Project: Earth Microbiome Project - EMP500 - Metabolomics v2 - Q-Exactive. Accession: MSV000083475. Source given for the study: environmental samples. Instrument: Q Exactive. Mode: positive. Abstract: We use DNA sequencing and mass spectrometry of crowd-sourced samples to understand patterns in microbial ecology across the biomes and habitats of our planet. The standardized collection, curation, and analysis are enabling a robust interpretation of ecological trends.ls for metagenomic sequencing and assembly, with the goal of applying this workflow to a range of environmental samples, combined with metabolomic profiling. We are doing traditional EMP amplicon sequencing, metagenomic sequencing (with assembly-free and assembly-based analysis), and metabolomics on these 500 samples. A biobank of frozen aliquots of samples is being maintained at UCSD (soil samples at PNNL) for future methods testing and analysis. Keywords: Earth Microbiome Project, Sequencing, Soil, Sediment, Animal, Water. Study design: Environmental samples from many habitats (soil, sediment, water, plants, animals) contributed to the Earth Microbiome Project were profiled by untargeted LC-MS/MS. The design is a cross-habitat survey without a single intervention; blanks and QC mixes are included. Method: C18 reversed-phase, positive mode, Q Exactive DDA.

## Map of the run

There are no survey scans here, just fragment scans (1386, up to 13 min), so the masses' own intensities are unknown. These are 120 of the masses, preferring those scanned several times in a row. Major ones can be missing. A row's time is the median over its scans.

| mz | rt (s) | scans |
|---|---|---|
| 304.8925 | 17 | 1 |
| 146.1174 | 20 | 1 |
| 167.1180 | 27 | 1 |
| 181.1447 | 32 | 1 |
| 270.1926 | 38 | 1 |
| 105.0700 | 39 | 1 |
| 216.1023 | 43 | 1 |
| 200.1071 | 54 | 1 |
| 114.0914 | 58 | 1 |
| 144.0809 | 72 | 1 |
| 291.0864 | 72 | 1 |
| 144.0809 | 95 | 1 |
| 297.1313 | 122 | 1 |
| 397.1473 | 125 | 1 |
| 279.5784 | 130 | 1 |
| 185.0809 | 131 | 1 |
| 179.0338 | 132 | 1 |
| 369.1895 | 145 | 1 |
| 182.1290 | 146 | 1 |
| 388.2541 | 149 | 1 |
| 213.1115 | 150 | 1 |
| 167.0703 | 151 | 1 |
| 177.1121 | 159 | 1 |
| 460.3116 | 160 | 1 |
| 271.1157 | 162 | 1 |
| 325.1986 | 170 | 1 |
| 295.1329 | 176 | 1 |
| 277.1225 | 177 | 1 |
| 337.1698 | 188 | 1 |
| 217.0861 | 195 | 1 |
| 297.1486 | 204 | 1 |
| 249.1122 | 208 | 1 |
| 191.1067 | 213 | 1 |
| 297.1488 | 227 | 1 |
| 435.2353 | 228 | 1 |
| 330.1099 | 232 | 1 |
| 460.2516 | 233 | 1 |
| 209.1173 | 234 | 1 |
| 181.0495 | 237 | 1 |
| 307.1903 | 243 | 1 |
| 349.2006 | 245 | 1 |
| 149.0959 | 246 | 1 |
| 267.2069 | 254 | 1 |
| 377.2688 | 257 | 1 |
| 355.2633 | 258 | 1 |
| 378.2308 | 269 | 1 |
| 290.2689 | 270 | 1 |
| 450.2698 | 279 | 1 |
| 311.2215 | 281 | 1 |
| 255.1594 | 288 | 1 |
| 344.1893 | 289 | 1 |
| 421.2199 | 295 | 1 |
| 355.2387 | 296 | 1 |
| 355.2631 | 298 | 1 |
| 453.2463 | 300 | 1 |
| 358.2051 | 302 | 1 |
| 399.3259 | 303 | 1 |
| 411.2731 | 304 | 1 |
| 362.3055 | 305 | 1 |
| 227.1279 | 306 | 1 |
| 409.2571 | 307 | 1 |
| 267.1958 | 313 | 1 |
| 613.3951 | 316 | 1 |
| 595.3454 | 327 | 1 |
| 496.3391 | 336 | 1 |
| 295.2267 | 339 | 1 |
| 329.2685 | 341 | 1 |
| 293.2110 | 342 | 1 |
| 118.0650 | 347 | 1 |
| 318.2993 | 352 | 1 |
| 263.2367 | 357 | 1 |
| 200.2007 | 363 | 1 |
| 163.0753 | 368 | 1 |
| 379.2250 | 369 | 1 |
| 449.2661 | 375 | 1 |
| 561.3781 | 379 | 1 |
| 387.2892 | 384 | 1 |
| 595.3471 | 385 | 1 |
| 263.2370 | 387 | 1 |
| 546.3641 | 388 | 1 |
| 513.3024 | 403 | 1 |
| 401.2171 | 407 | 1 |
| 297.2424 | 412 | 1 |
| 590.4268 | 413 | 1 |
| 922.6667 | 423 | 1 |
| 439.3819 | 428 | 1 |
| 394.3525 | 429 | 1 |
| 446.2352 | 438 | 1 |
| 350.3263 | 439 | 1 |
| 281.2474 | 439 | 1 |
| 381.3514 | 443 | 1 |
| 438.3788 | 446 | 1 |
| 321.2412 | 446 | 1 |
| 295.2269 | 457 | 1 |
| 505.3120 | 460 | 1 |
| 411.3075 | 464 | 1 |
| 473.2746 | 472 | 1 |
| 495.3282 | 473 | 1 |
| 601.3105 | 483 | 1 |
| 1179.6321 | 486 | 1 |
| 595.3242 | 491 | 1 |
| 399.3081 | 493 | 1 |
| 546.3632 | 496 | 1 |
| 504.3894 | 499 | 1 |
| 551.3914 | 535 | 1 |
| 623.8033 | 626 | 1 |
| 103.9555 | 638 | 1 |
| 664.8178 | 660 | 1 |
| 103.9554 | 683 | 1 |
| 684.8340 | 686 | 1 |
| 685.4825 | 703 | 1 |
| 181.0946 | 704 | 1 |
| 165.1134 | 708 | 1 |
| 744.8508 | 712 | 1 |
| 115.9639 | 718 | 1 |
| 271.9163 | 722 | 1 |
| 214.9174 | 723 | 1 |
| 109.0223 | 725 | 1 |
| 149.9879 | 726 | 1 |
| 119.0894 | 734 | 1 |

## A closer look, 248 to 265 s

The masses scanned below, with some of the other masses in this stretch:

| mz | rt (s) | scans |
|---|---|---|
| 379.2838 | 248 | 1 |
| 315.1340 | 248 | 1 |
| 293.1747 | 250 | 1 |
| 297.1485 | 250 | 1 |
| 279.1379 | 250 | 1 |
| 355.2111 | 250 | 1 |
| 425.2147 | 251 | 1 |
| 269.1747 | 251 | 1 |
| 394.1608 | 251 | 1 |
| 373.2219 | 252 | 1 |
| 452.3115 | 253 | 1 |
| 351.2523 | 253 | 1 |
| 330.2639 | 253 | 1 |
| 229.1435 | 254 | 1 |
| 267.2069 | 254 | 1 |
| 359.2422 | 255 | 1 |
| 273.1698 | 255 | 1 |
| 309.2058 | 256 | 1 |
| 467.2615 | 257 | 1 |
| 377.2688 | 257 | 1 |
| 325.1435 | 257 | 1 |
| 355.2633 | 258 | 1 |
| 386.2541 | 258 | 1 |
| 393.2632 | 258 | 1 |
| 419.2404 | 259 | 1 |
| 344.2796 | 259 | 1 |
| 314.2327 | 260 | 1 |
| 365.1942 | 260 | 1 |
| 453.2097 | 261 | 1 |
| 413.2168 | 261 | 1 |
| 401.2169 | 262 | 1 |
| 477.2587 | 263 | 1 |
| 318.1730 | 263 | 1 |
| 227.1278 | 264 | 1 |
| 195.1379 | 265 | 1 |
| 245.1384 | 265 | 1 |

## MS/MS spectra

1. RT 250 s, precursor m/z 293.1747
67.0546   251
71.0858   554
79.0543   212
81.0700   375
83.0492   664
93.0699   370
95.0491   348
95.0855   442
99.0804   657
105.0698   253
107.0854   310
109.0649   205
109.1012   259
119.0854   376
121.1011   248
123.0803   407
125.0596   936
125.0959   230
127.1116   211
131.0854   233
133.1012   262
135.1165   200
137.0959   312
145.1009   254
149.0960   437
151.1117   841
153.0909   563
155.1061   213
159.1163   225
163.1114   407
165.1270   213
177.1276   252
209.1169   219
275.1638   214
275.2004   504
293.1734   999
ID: Ion formula C17H25O4+; adduct and structure open. A better scan would help confirm this.
Assigned peaks: m/z 67.0546 C5H7+; m/z 71.0858 C5H11+; m/z 79.0543 C6H7+; m/z 81.0700 C6H9+; m/z 83.0492 C5H7O+; m/z 93.0699 C7H9+; m/z 95.0491 C6H7O+ (loss of C11H18O3); m/z 95.0855 C7H11+ (loss of C10H14O4); m/z 99.0804 C6H11O+ (loss of C11H14O3); m/z 105.0698 C8H9+ (loss of C9H16O4); m/z 107.0854 C8H11+ (loss of C9H14O4); m/z 109.0649 C7H9O+ (loss of C10H16O3); m/z 109.1012 C8H13+ (loss of C9H12O4); m/z 119.0854 C9H11+ (loss of C8H14O4); m/z 121.1011 C9H13+ (loss of C8H12O4); m/z 123.0803 C8H11O+ (loss of C9H14O3); m/z 125.0596 C7H9O2+ (loss of C10H16O2); m/z 125.0959 C8H13O+ (loss of C9H12O3); m/z 127.1116 C8H15O+ (loss of C9H10O3); m/z 131.0854 C10H11+ (loss of C7H14O4); m/z 133.1012 C10H13+ (loss of C7H12O4); m/z 135.1165 C10H15+ (loss of C7H10O4); m/z 137.0959 C9H13O+ (loss of C8H12O3); m/z 145.1009 C11H13+ (loss of C6H12O4); m/z 149.0960 C10H13O+ (loss of C7H12O3); m/z 151.1117 C10H15O+ (loss of C7H10O3); m/z 153.0909 C9H13O2+ (loss of C8H12O2); m/z 155.1061 C9H15O2+ (loss of C8H10O2); m/z 159.1163 C12H15+ (loss of C5H10O4); m/z 163.1114 C11H15O+ (loss of C6H10O3); m/z 165.1270 C11H17O+ (loss of C6H8O3); m/z 177.1276 C12H17O+ (loss of C5H8O3); m/z 209.1169 C12H17O3+ (loss of C5H8O); m/z 275.1638 C17H23O3+ (loss of H2O); m/z 293.1734 C17H25O4+ (precursor)

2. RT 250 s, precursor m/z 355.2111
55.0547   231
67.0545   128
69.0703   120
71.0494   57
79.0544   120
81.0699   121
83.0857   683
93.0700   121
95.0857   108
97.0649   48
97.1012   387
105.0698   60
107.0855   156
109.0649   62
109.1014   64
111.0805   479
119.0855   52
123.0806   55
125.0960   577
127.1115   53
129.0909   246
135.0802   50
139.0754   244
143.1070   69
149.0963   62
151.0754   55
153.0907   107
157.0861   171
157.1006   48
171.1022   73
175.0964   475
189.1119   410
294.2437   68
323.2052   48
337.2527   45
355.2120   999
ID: Best ion formula, uncertain: C19H31O6+.
Assigned peaks: m/z 55.0547 C4H7+; m/z 67.0545 C5H7+; m/z 69.0703 C5H9+; m/z 71.0494 C4H7O+; m/z 79.0544 C6H7+; m/z 81.0699 C6H9+; m/z 83.0857 C6H11+; m/z 93.0700 C7H9+; m/z 95.0857 C7H11+; m/z 97.0649 C6H9O+; m/z 97.1012 C7H13+; m/z 105.0698 C8H9+; m/z 107.0855 C8H11+; m/z 109.0649 C7H9O+; m/z 109.1014 C8H13+; m/z 111.0805 C7H11O+; m/z 119.0855 C9H11+; m/z 123.0806 C8H11O+; m/z 125.0960 C8H13O+; m/z 127.1115 C8H15O+; m/z 129.0909 C7H13O2+; m/z 135.0802 C9H11O+; m/z 139.0754 C8H11O2+; m/z 143.1070 C8H15O2+; m/z 149.0963 C10H13O+; m/z 151.0754 C9H11O2+; m/z 153.0907 C9H13O2+; m/z 157.0861 C8H13O3+ (loss of C11H18O3); m/z 157.1006 C12H13+; m/z 171.1022 C9H15O3+ (loss of C10H16O3); m/z 175.0964 C8H15O4+ (loss of C11H16O2); m/z 189.1119 C9H17O4+ (loss of C10H14O2); m/z 355.2120 C19H31O6+ (precursor)

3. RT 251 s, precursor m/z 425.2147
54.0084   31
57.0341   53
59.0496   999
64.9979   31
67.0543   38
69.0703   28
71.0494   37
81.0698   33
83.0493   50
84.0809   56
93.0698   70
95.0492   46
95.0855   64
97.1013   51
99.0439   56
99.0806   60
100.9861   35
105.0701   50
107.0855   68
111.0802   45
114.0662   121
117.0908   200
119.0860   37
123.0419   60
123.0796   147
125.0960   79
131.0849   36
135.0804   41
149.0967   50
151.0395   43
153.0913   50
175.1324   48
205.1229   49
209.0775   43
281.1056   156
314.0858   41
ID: Small ions: 125.0960 C8H13O+, 117.0908 C6H13O2+, 114.0662 C4H8N3O+, 107.0855 C8H11+, 99.0806 C6H11O+, 99.0439 C5H7O2+, 97.1013 C7H13+, 95.0855 C7H11+, 93.0698 C7H9+, 84.0809 C5H10N+, 83.0493 C5H7O+, 59.0496 C3H7O+.

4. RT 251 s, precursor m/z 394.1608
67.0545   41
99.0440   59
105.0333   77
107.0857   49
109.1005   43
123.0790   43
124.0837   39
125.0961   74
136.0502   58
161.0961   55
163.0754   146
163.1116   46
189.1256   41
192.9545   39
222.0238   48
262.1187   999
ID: Best ion formula, uncertain: C18H24N3O7+.
Assigned peaks: m/z 67.0545 C5H7+; m/z 99.0440 C5H7O2+; m/z 105.0333 C7H5O+; m/z 107.0857 C8H11+; m/z 109.1005 C8H13+; m/z 125.0961 C8H13O+; m/z 136.0502 C6H6N3O+; m/z 161.0961 C11H13O+; m/z 163.0754 C10H11O2+; m/z 163.1116 C11H15O+; m/z 262.1187 C13H16N3O3+ (loss of C5H8O4)

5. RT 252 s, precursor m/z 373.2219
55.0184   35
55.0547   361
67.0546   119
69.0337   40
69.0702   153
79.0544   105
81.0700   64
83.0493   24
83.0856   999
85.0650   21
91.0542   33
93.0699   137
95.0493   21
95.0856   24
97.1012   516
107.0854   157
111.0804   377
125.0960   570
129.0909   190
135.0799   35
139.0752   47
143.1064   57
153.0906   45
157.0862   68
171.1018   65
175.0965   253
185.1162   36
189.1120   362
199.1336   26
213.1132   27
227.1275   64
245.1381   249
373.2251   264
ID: Best ion formula, uncertain: C19H33O7+.
Assigned peaks: m/z 55.0547 C4H7+; m/z 67.0546 C5H7+; m/z 69.0702 C5H9+; m/z 79.0544 C6H7+; m/z 81.0700 C6H9+; m/z 83.0856 C6H11+; m/z 93.0699 C7H9+; m/z 97.1012 C7H13+; m/z 107.0854 C8H11+; m/z 111.0804 C7H11O+; m/z 125.0960 C8H13O+; m/z 129.0909 C7H13O2+; m/z 139.0752 C8H11O2+; m/z 143.1064 C8H15O2+; m/z 153.0906 C9H13O2+; m/z 157.0862 C8H13O3+; m/z 171.1018 C9H15O3+; m/z 175.0965 C8H15O4+ (loss of C11H18O3); m/z 189.1120 C9H17O4+ (loss of C10H16O3); m/z 227.1275 C12H19O4+ (loss of C7H14O3); m/z 245.1381 C12H21O5+ (loss of C7H12O2); m/z 373.2251 C19H33O7+ (precursor)

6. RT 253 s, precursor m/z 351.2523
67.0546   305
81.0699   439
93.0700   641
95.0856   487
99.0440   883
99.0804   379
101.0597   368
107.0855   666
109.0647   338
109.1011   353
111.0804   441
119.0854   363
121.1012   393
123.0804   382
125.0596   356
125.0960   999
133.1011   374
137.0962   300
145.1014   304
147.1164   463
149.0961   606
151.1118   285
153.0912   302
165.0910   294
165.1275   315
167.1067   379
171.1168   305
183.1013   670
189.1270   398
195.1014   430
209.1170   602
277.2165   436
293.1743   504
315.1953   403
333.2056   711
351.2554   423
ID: Best ion formula, uncertain: C21H35O4+.
Assigned peaks: m/z 67.0546 C5H7+; m/z 81.0699 C6H9+; m/z 93.0700 C7H9+; m/z 95.0856 C7H11+; m/z 99.0440 C5H7O2+; m/z 99.0804 C6H11O+; m/z 101.0597 C5H9O2+; m/z 107.0855 C8H11+; m/z 109.0647 C7H9O+; m/z 109.1011 C8H13+; m/z 111.0804 C7H11O+; m/z 119.0854 C9H11+; m/z 121.1012 C9H13+; m/z 123.0804 C8H11O+; m/z 125.0596 C7H9O2+; m/z 125.0960 C8H13O+; m/z 133.1011 C10H13+; m/z 137.0962 C9H13O+; m/z 145.1014 C11H13+; m/z 147.1164 C11H15+; m/z 149.0961 C10H13O+; m/z 151.1118 C10H15O+; m/z 153.0912 C9H13O2+ (loss of C12H22O2); m/z 165.0910 C10H13O2+ (loss of C11H22O2); m/z 165.1275 C11H17O+ (loss of C10H18O3); m/z 167.1067 C10H15O2+ (loss of C11H20O2); m/z 171.1168 C13H15+; m/z 183.1013 C10H15O3+ (loss of C11H20O); m/z 189.1270 C13H17O+ (loss of C8H18O3); m/z 195.1014 C11H15O3+ (loss of C10H20O); m/z 209.1170 C12H17O3+ (loss of C9H18O); m/z 277.2165 C18H29O2+ (loss of C3H6O2); m/z 293.1743 C17H25O4+ (loss of C4H10); m/z 351.2554 C21H35O4+ (precursor)

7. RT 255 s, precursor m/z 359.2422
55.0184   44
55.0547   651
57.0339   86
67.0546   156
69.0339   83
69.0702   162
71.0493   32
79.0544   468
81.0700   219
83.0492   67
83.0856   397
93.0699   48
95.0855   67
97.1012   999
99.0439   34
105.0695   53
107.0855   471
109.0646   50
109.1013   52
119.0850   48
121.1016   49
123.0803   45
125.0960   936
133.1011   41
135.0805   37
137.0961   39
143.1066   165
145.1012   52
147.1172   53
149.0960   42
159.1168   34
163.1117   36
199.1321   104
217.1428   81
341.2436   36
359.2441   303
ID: Best ion formula, uncertain: C19H35O6+. This ion alone may not settle the call.
Assigned peaks: m/z 55.0184 C3H3O+; m/z 55.0547 C4H7+; m/z 57.0339 C3H5O+; m/z 67.0546 C5H7+; m/z 69.0339 C4H5O+; m/z 69.0702 C5H9+; m/z 79.0544 C6H7+; m/z 81.0700 C6H9+; m/z 83.0492 C5H7O+; m/z 83.0856 C6H11+; m/z 93.0699 C7H9+; m/z 95.0855 C7H11+; m/z 97.1012 C7H13+; m/z 105.0695 C8H9+; m/z 107.0855 C8H11+; m/z 109.0646 C7H9O+; m/z 109.1013 C8H13+; m/z 119.0850 C9H11+; m/z 121.1016 C9H13+; m/z 123.0803 C8H11O+; m/z 125.0960 C8H13O+; m/z 133.1011 C10H13+; m/z 143.1066 C8H15O2+; m/z 145.1012 C11H13+; m/z 147.1172 C11H15+; m/z 149.0960 C10H13O+; m/z 199.1321 C11H19O3+ (loss of C8H16O3); m/z 217.1428 C11H21O4+ (loss of C8H14O2); m/z 359.2441 C19H35O6+ (precursor)

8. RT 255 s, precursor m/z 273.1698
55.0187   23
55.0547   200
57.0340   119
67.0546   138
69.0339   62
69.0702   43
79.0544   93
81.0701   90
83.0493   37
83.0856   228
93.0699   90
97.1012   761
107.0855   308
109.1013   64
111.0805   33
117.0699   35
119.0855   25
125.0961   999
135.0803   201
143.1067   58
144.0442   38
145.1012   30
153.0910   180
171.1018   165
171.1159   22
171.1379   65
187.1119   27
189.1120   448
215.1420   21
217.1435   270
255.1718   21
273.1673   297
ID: Ion C14H25O5+, likely [M+H]+ of C14H24O5; structure open.
Assigned peaks: m/z 55.0547 C4H7+; m/z 57.0340 C3H5O+; m/z 67.0546 C5H7+; m/z 69.0339 C4H5O+; m/z 69.0702 C5H9+; m/z 79.0544 C6H7+ (loss of C8H18O5); m/z 81.0701 C6H9+ (loss of C8H16O5); m/z 83.0856 C6H11+ (loss of C8H14O5); m/z 93.0699 C7H9+ (loss of C7H16O5); m/z 97.1012 C7H13+ (loss of C7H12O5); m/z 107.0855 C8H11+ (loss of C6H14O5); m/z 109.1013 C8H13+ (loss of C6H12O5); m/z 125.0961 C8H13O+ (loss of C6H12O4); m/z 135.0803 C9H11O+; m/z 143.1067 C8H15O2+ (loss of C6H10O3); m/z 153.0910 C9H13O2+ (loss of C5H12O3); m/z 171.1018 C9H15O3+ (loss of C5H10O2); m/z 171.1379 C10H19O2+ (loss of C4H6O3); m/z 189.1120 C9H17O4+ (loss of C5H8O); m/z 217.1435 C11H21O4+ (loss of C3H4O); m/z 273.1673 C14H25O5+ (precursor)

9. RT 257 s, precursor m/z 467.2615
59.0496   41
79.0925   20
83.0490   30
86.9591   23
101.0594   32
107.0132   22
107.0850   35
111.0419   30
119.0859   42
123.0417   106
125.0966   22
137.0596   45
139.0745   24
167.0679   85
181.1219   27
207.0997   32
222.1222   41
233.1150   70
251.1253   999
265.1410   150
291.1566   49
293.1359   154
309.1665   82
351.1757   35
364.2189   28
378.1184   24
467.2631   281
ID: Best ion formula, uncertain: C23H40NaO8+.
Assigned peaks: m/z 59.0496 C3H7O+; m/z 119.0859 C9H11+; m/z 123.0417 C5H8NaO2+; m/z 137.0596 C8H9O2+; m/z 167.0679 C7H12NaO3+; m/z 233.1150 C12H18NaO3+; m/z 251.1253 C12H20NaO4+; m/z 265.1410 C13H22NaO4+; m/z 291.1566 C15H24NaO4+ (loss of C8H16O4); m/z 293.1359 C14H22NaO5+ (loss of C9H18O3); m/z 309.1665 C15H26NaO5+ (loss of C8H14O3); m/z 467.2631 C23H40NaO8+ (precursor)

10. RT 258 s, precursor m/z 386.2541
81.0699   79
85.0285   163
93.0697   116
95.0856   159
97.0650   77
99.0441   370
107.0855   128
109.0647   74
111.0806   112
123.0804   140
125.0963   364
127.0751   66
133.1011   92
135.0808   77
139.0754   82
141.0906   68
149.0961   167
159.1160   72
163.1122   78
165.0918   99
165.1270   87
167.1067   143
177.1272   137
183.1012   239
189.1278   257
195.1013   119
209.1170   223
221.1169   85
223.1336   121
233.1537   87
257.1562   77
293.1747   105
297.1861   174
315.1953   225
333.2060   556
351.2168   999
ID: Best ion formula, uncertain: C20H36NO6+.
Assigned peaks: m/z 81.0699 C6H9+; m/z 85.0285 C4H5O2+; m/z 93.0697 C7H9+; m/z 95.0856 C7H11+; m/z 97.0650 C6H9O+; m/z 99.0441 C5H7O2+; m/z 107.0855 C8H11+; m/z 109.0647 C7H9O+; m/z 111.0806 C7H11O+; m/z 123.0804 C8H11O+; m/z 125.0963 C8H13O+; m/z 127.0751 C7H11O2+; m/z 133.1011 C10H13+; m/z 135.0808 C9H11O+; m/z 139.0754 C8H11O2+; m/z 141.0906 C8H13O2+; m/z 149.0961 C10H13O+; m/z 159.1160 C12H15+; m/z 163.1122 C11H15O+; m/z 165.0918 C10H13O2+; m/z 165.1270 C11H17O+; m/z 167.1067 C10H15O2+; m/z 177.1272 C12H17O+; m/z 183.1012 C10H15O3+; m/z 189.1278 C13H17O+; m/z 195.1013 C11H15O3+ (loss of C9H21NO3); m/z 209.1170 C12H17O3+ (loss of C8H19NO3); m/z 223.1336 C13H19O3+ (loss of C7H17NO3); m/z 293.1747 C17H25O4+; m/z 315.1953 C20H27O3+; m/z 333.2060 C20H29O4+ (loss of 2 H2O + NH3); m/z 351.2168 C20H31O5+ (loss of H2O + NH3)

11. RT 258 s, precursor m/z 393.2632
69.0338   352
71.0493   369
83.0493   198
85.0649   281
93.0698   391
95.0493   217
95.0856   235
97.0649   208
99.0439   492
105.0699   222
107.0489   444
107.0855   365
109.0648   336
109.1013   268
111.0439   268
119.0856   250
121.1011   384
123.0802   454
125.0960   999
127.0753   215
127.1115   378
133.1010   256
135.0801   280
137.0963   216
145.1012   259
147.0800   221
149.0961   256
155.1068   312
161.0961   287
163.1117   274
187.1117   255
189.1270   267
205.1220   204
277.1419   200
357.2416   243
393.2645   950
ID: Precursor loses 2 H2O to 357.2416. Small ions: 163.1117 C11H15O+, 155.1068 C9H15O2+, 149.0961 C10H13O+, 147.0800 C10H11O+, 145.1012 C11H13+, 137.0963 C9H13O+, 135.0801 C9H11O+, 133.1010 C10H13+, 127.1115 C8H15O+, 127.0753 C7H11O2+, 125.0960 C8H13O+, 123.0802 C8H11O+, 121.1011 C9H13+, 119.0856 C9H11+, 111.0439 C6H7O2+, 109.1013 C8H13+, 109.0648 C7H9O+, 107.0855 C8H11+, 107.0489 C7H7O+, 105.0699 C8H9+, 99.0439 C5H7O2+, 97.0649 C6H9O+, 95.0856 C7H11+, 95.0493 C6H7O+, 93.0698 C7H9+, 85.0649 C5H9O+, 83.0493 C5H7O+, 71.0493 C4H7O+, 69.0338 C4H5O+.

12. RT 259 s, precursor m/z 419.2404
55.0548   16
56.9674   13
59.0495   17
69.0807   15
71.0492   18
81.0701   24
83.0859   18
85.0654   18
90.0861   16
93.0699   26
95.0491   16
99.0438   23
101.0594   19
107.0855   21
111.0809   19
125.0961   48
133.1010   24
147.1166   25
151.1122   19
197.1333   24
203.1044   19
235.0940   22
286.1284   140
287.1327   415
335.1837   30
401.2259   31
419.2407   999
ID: Best ion formula, uncertain: C22H36NaO6+. A better scan would help confirm this.

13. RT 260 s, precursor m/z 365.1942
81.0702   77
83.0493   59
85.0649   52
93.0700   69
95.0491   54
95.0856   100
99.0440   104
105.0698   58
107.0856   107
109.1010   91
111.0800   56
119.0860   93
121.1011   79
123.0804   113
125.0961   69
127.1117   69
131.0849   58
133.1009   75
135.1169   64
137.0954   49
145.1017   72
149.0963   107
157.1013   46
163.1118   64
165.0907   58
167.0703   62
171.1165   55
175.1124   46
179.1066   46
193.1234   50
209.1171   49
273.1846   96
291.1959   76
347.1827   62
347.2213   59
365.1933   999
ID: Best ion formula, uncertain: C18H30NaO6+. This ion alone may not settle the call.
Assigned peaks: m/z 81.0702 C6H9+; m/z 83.0493 C5H7O+; m/z 85.0649 C5H9O+; m/z 93.0700 C7H9+; m/z 95.0491 C6H7O+; m/z 95.0856 C7H11+; m/z 99.0440 C5H7O2+; m/z 105.0698 C8H9+; m/z 107.0856 C8H11+; m/z 109.1010 C8H13+; m/z 111.0800 C7H11O+; m/z 119.0860 C9H11+; m/z 121.1011 C9H13+; m/z 123.0804 C8H11O+; m/z 125.0961 C8H13O+; m/z 127.1117 C8H15O+; m/z 131.0849 C10H11+; m/z 133.1009 C10H13+; m/z 135.1169 C10H15+; m/z 137.0954 C9H13O+; m/z 145.1017 C11H13+; m/z 149.0963 C10H13O+; m/z 157.1013 C12H13+; m/z 163.1118 C11H15O+; m/z 165.0907 C10H13O2+; m/z 167.0703 C9H11O3+ (loss of C9H19NaO3); m/z 171.1165 C13H15+; m/z 175.1124 C12H15O+; m/z 179.1066 C11H15O2+ (loss of C7H15NaO4); m/z 209.1171 C12H17O3+ (loss of C6H13NaO3); m/z 273.1846 C18H25O2+; m/z 291.1959 C18H27O3+; m/z 347.1827 C18H28NaO5+ (loss of H2O); m/z 365.1933 C18H30NaO6+ (precursor)

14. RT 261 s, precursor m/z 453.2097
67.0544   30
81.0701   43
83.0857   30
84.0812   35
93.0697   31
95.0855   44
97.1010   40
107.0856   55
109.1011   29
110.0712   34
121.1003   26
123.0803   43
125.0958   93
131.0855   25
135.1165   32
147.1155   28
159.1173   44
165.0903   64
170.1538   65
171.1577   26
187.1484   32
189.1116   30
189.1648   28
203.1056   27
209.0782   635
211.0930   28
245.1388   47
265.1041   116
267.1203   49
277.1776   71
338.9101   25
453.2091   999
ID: Ion C21H34NaO9+, likely [M+Na]+ of C21H34O9; structure open.
Assigned peaks: m/z 67.0544 C5H7+; m/z 81.0701 C6H9+; m/z 83.0857 C6H11+; m/z 93.0697 C7H9+; m/z 95.0855 C7H11+; m/z 97.1010 C7H13+; m/z 107.0856 C8H11+; m/z 109.1011 C8H13+; m/z 121.1003 C9H13+; m/z 123.0803 C8H11O+; m/z 125.0958 C8H13O+; m/z 135.1165 C10H15+; m/z 159.1173 C12H15+; m/z 165.0903 C10H13O2+; m/z 187.1484 C14H19+; m/z 189.1116 C9H17O4+; m/z 209.0782 C9H14NaO4+; m/z 245.1388 C12H21O5+; m/z 265.1041 C12H18NaO5+ (loss of C9H16O4); m/z 267.1203 C12H20NaO5+ (loss of C9H14O4); m/z 277.1776 C15H26NaO3+ (loss of C6H8O6); m/z 453.2091 C21H34NaO9+ (precursor)

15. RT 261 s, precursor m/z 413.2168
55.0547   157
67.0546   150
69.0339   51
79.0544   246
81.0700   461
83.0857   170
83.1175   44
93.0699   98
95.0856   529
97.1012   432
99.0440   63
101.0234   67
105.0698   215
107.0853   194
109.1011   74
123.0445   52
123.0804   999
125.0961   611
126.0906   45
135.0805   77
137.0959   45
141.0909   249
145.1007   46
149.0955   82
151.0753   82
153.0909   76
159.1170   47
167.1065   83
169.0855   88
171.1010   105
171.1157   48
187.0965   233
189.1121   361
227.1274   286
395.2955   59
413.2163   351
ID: Best ion formula, uncertain: C21H33O8+. This ion alone may not settle the call.
Assigned peaks: m/z 55.0547 C4H7+; m/z 67.0546 C5H7+; m/z 69.0339 C4H5O+; m/z 79.0544 C6H7+; m/z 81.0700 C6H9+; m/z 83.0857 C6H11+; m/z 93.0699 C7H9+; m/z 95.0856 C7H11+; m/z 97.1012 C7H13+; m/z 99.0440 C5H7O2+; m/z 101.0234 C4H5O3+; m/z 105.0698 C8H9+; m/z 107.0853 C8H11+; m/z 109.1011 C8H13+; m/z 123.0445 C7H7O2+; m/z 123.0804 C8H11O+; m/z 125.0961 C8H13O+; m/z 135.0805 C9H11O+; m/z 137.0959 C9H13O+; m/z 141.0909 C8H13O2+; m/z 145.1007 C11H13+; m/z 149.0955 C10H13O+; m/z 151.0753 C9H11O2+; m/z 153.0909 C9H13O2+; m/z 159.1170 C12H15+; m/z 167.1065 C10H15O2+; m/z 169.0855 C9H13O3+; m/z 171.1010 C9H15O3+; m/z 187.0965 C9H15O4+; m/z 189.1121 C9H17O4+; m/z 227.1274 C12H19O4+ (loss of C9H14O4); m/z 413.2163 C21H33O8+ (precursor)

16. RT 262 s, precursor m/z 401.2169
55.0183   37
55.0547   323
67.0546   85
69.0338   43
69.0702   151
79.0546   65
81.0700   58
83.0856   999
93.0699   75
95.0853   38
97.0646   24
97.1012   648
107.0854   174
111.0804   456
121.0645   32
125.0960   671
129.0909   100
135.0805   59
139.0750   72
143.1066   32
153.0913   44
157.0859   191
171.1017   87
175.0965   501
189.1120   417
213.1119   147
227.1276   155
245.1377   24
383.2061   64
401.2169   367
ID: Best ion formula, uncertain: C20H33O8+.
Assigned peaks: m/z 55.0547 C4H7+; m/z 67.0546 C5H7+; m/z 69.0338 C4H5O+; m/z 69.0702 C5H9+; m/z 79.0546 C6H7+; m/z 81.0700 C6H9+; m/z 83.0856 C6H11+; m/z 93.0699 C7H9+; m/z 97.1012 C7H13+; m/z 107.0854 C8H11+; m/z 111.0804 C7H11O+; m/z 125.0960 C8H13O+; m/z 129.0909 C7H13O2+; m/z 135.0805 C9H11O+; m/z 139.0750 C8H11O2+; m/z 153.0913 C9H13O2+; m/z 157.0859 C8H13O3+; m/z 171.1017 C9H15O3+; m/z 175.0965 C8H15O4+; m/z 189.1120 C9H17O4+; m/z 213.1119 C11H17O4+ (loss of C9H16O4); m/z 227.1276 C12H19O4+ (loss of C8H14O4); m/z 383.2061 C20H31O7+ (loss of H2O); m/z 401.2169 C20H33O8+ (precursor)

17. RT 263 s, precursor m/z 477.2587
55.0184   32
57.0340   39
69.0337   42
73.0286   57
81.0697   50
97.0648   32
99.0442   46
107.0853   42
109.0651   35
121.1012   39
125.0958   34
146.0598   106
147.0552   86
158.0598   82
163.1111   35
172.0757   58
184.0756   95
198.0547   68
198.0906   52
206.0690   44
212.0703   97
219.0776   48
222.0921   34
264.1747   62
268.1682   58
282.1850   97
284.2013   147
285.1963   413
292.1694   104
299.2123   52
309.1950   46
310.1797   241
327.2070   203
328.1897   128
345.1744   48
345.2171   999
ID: Ion C25H37N2O7+, likely [M+H]+ of C25H36N2O7; structure open.
Assigned peaks: m/z 69.0337 C4H5O+; m/z 73.0286 C3H5O2+; m/z 81.0697 C6H9+; m/z 99.0442 C5H7O2+; m/z 107.0853 C8H11+; m/z 146.0598 C9H8NO+; m/z 147.0552 C8H7N2O+; m/z 158.0598 C10H8NO+; m/z 172.0757 C11H10NO+; m/z 184.0756 C12H10NO+; m/z 198.0547 C12H8NO2+; m/z 198.0906 C13H12NO+; m/z 212.0703 C13H10NO2+; m/z 264.1747 C19H22N+; m/z 282.1850 C19H24NO+ (loss of C6H13NO6); m/z 284.2013 C19H26NO+ (loss of C6H11NO6); m/z 285.1963 C18H25N2O+ (loss of C7H12O6); m/z 299.2123 C19H27N2O+ (loss of C6H10O6); m/z 310.1797 C20H24NO2+ (loss of C5H13NO5); m/z 327.2070 C20H27N2O2+ (loss of C5H10O5); m/z 328.1897 C20H26NO3+ (loss of C5H11NO4); m/z 345.2171 C20H29N2O3+ (loss of C5H8O4)

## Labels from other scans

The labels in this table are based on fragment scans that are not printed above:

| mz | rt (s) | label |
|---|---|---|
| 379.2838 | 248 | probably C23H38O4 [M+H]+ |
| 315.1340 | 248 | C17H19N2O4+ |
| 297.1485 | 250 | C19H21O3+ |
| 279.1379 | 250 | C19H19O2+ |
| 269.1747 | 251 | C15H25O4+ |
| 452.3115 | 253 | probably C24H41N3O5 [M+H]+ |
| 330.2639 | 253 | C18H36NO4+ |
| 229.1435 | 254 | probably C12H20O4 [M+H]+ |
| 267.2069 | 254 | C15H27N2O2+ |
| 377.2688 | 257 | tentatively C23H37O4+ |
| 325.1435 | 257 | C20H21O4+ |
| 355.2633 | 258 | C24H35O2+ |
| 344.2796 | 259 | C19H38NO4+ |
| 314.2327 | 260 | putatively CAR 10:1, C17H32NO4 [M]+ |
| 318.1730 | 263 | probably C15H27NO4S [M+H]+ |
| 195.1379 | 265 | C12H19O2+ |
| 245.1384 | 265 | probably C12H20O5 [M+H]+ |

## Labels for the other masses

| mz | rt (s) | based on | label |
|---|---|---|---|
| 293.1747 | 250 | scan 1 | probably C17H25O4+ |
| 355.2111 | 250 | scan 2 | tentatively C19H31O6+ |
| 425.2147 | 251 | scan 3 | unknown |
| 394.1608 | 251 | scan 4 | tentatively C18H24N3O7+ |
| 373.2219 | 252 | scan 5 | tentatively C19H33O7+ |
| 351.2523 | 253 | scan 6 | tentatively C21H35O4+ |
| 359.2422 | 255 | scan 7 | tentatively C19H35O6+ |
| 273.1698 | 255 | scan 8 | probably C14H24O5 [M+H]+ |
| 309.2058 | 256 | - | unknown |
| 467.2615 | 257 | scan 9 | tentatively C23H40NaO8+ |
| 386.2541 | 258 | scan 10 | tentatively C20H36NO6+ |
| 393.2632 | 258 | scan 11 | unknown |
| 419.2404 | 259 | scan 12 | tentatively C22H36NaO6+ |
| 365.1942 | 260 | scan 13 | tentatively C18H30NaO6+ |
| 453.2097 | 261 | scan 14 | probably C21H34O9 [M+Na]+ |
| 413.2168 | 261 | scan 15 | tentatively C21H33O8+ |
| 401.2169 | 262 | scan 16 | tentatively C20H33O8+ |
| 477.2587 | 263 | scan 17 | probably C25H36N2O7 [M+H]+ |
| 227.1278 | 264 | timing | probably [M+H-H2O]+ of the molecule that gives 245.1384 (C12H20O5) |

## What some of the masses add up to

- At 265 s, 2 masses probably come from one molecule, C12H20O5: 245.1384 [M+H]+ and 227.1278 [M+H-H2O]+.